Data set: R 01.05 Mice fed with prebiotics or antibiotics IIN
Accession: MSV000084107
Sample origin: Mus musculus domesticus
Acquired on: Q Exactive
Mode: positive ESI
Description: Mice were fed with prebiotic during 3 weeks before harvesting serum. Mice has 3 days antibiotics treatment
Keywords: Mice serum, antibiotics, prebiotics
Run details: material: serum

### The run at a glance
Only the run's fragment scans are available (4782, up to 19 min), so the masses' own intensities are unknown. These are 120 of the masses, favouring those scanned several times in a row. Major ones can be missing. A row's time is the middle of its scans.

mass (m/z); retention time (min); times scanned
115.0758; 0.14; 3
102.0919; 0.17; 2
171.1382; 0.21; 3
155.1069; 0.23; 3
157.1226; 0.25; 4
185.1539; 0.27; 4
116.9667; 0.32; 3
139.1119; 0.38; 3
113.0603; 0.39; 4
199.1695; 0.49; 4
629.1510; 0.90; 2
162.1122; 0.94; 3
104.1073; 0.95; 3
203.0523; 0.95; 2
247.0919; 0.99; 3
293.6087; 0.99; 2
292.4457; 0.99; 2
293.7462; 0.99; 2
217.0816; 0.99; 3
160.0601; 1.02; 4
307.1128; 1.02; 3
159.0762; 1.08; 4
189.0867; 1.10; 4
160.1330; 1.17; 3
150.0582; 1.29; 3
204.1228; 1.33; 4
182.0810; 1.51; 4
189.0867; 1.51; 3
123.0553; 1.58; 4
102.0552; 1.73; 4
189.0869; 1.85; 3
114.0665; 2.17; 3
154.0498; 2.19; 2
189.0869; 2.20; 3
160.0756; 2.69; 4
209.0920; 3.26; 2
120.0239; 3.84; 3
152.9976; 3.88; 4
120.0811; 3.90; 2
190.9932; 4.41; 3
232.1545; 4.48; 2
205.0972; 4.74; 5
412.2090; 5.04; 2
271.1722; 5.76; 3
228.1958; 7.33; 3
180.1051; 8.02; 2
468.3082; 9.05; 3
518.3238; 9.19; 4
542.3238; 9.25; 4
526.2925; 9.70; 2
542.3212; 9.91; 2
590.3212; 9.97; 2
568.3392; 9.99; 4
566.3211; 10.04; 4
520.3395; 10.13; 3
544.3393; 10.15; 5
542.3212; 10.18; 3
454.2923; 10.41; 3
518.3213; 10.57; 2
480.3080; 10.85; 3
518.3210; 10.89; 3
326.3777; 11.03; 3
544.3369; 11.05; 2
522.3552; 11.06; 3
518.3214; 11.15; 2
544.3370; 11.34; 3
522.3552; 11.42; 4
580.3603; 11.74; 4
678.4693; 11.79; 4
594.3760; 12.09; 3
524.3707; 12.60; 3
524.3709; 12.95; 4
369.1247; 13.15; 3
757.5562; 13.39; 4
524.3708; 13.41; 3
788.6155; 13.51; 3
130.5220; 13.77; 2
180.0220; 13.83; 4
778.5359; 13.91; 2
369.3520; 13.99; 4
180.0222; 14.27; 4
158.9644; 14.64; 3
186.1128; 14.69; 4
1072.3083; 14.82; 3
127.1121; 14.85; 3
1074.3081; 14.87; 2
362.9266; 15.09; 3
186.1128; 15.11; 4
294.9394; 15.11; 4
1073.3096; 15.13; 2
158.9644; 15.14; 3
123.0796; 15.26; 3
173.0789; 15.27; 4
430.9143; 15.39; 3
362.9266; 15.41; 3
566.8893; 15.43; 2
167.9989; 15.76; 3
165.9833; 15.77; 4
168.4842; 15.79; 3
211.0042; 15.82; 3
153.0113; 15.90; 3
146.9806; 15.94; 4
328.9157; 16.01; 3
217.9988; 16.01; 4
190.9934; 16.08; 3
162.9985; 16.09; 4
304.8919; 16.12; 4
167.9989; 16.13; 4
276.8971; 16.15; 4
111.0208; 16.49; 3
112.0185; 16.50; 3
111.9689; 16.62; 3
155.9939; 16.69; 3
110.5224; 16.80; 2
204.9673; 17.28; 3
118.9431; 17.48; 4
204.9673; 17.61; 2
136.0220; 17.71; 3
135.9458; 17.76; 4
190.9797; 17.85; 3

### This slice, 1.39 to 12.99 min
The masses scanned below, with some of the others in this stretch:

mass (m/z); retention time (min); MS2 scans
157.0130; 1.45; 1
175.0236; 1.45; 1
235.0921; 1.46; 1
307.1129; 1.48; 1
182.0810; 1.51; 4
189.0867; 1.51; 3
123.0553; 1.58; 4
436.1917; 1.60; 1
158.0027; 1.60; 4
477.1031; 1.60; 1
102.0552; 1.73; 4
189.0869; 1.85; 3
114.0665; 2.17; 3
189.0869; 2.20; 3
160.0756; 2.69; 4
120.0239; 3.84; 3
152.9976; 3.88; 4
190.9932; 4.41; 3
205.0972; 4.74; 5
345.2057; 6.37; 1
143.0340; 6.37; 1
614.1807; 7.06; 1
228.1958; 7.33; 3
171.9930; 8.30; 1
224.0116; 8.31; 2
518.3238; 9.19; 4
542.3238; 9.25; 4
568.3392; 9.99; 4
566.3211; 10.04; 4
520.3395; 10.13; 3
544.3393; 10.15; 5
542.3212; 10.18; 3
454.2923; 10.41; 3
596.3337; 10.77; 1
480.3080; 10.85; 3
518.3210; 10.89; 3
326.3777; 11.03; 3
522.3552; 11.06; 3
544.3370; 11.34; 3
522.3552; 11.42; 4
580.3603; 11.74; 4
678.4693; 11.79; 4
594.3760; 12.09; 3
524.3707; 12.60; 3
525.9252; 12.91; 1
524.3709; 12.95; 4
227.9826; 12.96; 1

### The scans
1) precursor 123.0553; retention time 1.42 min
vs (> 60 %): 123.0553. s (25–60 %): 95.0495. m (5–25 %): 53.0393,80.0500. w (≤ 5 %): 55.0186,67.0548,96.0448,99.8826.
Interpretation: Ion formula C6H7N2O+; adduct and structure open.

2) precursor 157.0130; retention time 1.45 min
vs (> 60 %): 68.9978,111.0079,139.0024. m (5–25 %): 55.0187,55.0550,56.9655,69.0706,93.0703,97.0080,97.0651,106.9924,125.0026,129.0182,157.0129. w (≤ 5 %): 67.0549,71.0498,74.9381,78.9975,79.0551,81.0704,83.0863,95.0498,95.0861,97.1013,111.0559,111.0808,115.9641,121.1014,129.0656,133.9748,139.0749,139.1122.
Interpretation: Ion C6H5O5+, likely [M+H]+ of C6H4O5; structure open.
Annotated peaks:
- 55.0187 = C3H3O+
- 68.9978 = C3HO2+ loss of C3H4O3
- 111.0079 = C5H3O3+ loss of CH2O2
- 129.0182 = C5H5O4+ loss of CO
- 157.0129 = precursor
Candidates for C6H4O5 [M+H]+, with the chance of each:
- 11% 2-hydroxy-6-oxopyran-4-carboxylic acid, O=C(O)c1cc(O)oc(=O)c1
- 8% 2,5-Furandicarboxylic acid, O=C(O)c1ccc(C(=O)O)o1
- 6% 4-hydroxy-6-oxopyran-3-carboxylic acid, O=C(O)c1coc(=O)cc1O
- 5% 4-hydroxy-6-oxopyran-2-carboxylic acid, O=C(O)c1cc(O)cc(=O)o1
- 70% something else

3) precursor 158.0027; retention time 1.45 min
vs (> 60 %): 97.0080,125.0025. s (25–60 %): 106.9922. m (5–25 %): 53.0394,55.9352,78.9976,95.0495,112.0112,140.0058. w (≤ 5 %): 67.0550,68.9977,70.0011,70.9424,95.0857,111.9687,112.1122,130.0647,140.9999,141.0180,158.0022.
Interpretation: Formula: undetermined. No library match.

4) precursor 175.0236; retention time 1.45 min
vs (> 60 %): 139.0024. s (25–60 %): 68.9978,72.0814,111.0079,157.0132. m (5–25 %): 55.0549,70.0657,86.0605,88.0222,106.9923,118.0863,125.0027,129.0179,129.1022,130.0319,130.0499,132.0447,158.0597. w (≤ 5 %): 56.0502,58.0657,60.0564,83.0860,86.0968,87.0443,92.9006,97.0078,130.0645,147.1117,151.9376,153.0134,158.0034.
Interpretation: Mass differences fit H2O to 157.0132, 2 H2O to 139.0024, CH2O2 to 129.0179, CH2O2 + H2O to 111.0079. Formula: undetermined. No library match.

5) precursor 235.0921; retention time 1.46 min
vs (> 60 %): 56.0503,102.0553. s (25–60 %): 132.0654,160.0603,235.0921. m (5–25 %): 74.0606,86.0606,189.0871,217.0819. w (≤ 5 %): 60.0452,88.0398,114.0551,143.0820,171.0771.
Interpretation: Likely Ethylenediaminetriacetic acid, O=C(O)CNCCN(CC(=O)O)CC(=O)O (C8H14N2O6, [M+H]+).
Annotated peaks:
- 56.0503 = C3H6N+
- 74.0606 = C3H8NO+
- 86.0606 = C4H8NO+
- 88.0398 = C3H6NO2+
- 102.0553 = C4H8NO2+ (*CCNCC(=O)O)
- 114.0551 = C5H8NO2+
- 132.0654 = C5H10NO3+
- 160.0603 = C6H10NO4+ (*CCN(CC(=O)O)CC(=O)O)
- 189.0871 = C7H13N2O4+ loss of CH2O2
- 217.0819 = C8H13N2O5+ loss of H2O
- 235.0921 = precursor
Candidates for C8H14N2O6 [M+H]+, with the chance of each:
- 71% Ethylenediaminetriacetic acid, O=C(O)CNCCN(CC(=O)O)CC(=O)O
- 29% something else

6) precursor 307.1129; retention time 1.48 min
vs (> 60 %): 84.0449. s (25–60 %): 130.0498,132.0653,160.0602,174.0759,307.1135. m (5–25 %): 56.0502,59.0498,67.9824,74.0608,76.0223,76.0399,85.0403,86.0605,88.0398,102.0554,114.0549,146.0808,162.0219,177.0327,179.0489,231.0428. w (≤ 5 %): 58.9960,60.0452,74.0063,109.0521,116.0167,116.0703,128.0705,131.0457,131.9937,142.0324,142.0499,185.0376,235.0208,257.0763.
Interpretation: Ion C11H19N2O8+, likely [M+H]+ of C11H18N2O8; structure open.
Annotated peaks:
- 56.0502 = C3H6N+
- 59.0498 = C3H7O+
- 60.0452 = C2H6NO+
- 74.0608 = C3H8NO+
- 76.0399 = C2H6NO2+
- 84.0449 = C4H6NO+
- 85.0403 = C3H5N2O+
- 86.0605 = C4H8NO+
- 88.0398 = C3H6NO2+
- 102.0554 = C4H8NO2+
- 114.0549 = C5H8NO2+
- 130.0498 = C5H8NO3+
- 132.0653 = C5H10NO3+
- 146.0808 = C6H12NO3+
- 160.0602 = C6H10NO4+
- 174.0759 = C7H12NO4+
- 307.1135 = precursor
Candidates for C11H18N2O8 [M+H]+, with the chance of each:
- 20% CC(CN(CC(=O)O)CC(=O)O)N(CC(=O)O)CC(=O)O
- 4% CC(C(=O)O)N(CCN(CC(=O)O)CC(=O)O)CC(=O)O
- 76% something else

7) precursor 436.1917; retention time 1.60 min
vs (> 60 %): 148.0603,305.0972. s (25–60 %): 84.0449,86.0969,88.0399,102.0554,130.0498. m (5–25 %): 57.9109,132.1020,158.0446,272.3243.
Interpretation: Formula: undetermined. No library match.

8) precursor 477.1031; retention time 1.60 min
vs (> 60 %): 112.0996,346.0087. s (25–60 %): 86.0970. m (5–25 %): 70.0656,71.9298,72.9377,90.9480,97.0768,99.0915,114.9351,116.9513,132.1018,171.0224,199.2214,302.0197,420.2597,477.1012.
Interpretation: Reads as iron adduct ion (FeC16H27N3O10+).

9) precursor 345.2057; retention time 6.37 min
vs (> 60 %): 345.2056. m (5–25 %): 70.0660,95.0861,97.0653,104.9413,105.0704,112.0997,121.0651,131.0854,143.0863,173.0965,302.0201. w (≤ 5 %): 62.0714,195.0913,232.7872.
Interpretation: Formula: undetermined. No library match.

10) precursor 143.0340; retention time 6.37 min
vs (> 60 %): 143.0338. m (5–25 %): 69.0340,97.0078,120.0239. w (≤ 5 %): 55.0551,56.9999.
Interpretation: Mass differences fit C2H2O3 to 69.0340. Formula: undetermined. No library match.

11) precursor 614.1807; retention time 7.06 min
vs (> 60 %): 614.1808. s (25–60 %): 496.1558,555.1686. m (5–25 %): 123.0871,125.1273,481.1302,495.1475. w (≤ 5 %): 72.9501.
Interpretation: Candidate ion formulas, none certain: C37H28NO8+, score 0.20. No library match.

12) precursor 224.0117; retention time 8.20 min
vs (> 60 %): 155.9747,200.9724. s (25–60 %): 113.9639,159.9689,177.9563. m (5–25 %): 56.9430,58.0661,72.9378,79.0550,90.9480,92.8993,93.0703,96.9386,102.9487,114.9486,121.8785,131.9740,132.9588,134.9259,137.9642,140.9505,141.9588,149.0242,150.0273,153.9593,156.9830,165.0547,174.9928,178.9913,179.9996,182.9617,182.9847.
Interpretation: Likely inorganic or metal-containing ion.

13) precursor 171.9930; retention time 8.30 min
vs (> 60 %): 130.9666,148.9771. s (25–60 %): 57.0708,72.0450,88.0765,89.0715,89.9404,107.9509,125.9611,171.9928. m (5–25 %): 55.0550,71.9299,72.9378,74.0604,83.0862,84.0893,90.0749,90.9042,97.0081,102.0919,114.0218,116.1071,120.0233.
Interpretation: Reads as iron adduct ion (FeC4H8N2O2+).

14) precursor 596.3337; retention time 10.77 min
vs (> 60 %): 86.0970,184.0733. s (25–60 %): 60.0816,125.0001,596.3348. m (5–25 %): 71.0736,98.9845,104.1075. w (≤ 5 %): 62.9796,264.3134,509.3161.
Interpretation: Candidate ion formulas, none certain: C31H51NO8P+, score 0.36. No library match.

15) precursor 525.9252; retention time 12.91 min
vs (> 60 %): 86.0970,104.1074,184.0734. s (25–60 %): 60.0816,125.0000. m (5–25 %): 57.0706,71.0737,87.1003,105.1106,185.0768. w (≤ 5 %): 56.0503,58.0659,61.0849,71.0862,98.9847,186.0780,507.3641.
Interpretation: Formula: undetermined. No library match.

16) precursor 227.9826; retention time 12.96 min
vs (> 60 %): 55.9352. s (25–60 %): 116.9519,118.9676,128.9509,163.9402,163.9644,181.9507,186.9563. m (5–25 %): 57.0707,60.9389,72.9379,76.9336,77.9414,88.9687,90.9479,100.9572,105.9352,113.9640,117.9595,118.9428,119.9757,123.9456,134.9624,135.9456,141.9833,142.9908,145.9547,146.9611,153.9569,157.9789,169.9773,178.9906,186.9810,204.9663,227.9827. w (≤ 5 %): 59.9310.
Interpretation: Likely inorganic or metal-containing ion.

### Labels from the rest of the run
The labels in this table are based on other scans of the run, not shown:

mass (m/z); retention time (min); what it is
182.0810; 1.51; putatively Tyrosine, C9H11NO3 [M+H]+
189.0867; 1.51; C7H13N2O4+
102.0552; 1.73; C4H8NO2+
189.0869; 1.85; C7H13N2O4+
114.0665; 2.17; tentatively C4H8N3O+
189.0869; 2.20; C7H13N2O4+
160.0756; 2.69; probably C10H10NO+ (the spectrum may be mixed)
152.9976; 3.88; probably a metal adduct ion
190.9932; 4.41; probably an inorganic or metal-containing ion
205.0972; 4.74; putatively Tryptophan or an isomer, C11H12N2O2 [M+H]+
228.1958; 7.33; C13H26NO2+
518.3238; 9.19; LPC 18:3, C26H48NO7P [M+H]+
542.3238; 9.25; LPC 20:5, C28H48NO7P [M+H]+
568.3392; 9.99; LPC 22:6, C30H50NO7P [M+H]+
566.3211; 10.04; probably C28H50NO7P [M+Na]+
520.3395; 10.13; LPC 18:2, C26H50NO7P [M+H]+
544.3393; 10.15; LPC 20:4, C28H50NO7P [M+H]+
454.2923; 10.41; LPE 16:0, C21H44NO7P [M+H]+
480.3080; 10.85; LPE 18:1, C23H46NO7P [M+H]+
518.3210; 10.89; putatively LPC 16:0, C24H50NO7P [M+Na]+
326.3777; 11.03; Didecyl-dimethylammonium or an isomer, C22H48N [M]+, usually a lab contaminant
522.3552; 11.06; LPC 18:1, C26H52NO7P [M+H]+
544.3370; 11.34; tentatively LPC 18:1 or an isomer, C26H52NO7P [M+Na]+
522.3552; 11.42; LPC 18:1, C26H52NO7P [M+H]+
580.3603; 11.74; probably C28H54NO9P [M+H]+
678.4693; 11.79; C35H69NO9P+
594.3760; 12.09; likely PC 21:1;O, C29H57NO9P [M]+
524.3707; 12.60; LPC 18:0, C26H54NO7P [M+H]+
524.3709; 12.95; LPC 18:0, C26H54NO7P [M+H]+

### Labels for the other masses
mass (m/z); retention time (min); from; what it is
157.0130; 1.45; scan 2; probably C6H4O5 [M+H]+
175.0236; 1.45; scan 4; unassigned
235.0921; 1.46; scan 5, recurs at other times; likely Ethylenediaminetriacetic acid, C8H14N2O6 [M+H]+ (perhaps background, or a peak's tail)
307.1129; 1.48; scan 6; probably C11H18N2O8 [M+H]+
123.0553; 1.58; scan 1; probably C6H7N2O+
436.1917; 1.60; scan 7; unassigned
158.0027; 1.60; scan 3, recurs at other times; unassigned (perhaps background, or a peak's tail)
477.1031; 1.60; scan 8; probably an iron adduct ion
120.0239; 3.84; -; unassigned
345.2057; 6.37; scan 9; unassigned
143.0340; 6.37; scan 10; unassigned
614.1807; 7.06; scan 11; unassigned
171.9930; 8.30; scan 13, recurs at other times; probably an iron adduct ion (perhaps background, or a peak's tail)
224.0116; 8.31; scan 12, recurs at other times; probably an inorganic or metal-containing ion (perhaps background, or a peak's tail)
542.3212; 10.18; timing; probably [M+Na]+ of the molecule that gives 520.3395 (LPC 18:2)
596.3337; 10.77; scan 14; unassigned
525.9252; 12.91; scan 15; unassigned
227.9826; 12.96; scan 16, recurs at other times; probably an inorganic or metal-containing ion (perhaps background, or a peak's tail)

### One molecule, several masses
- At 10.13 min, 2 masses probably come from one molecule, LPC 18:2 (C26H50NO7P): 520.3395 [M+H]+ and 542.3212 [M+Na]+.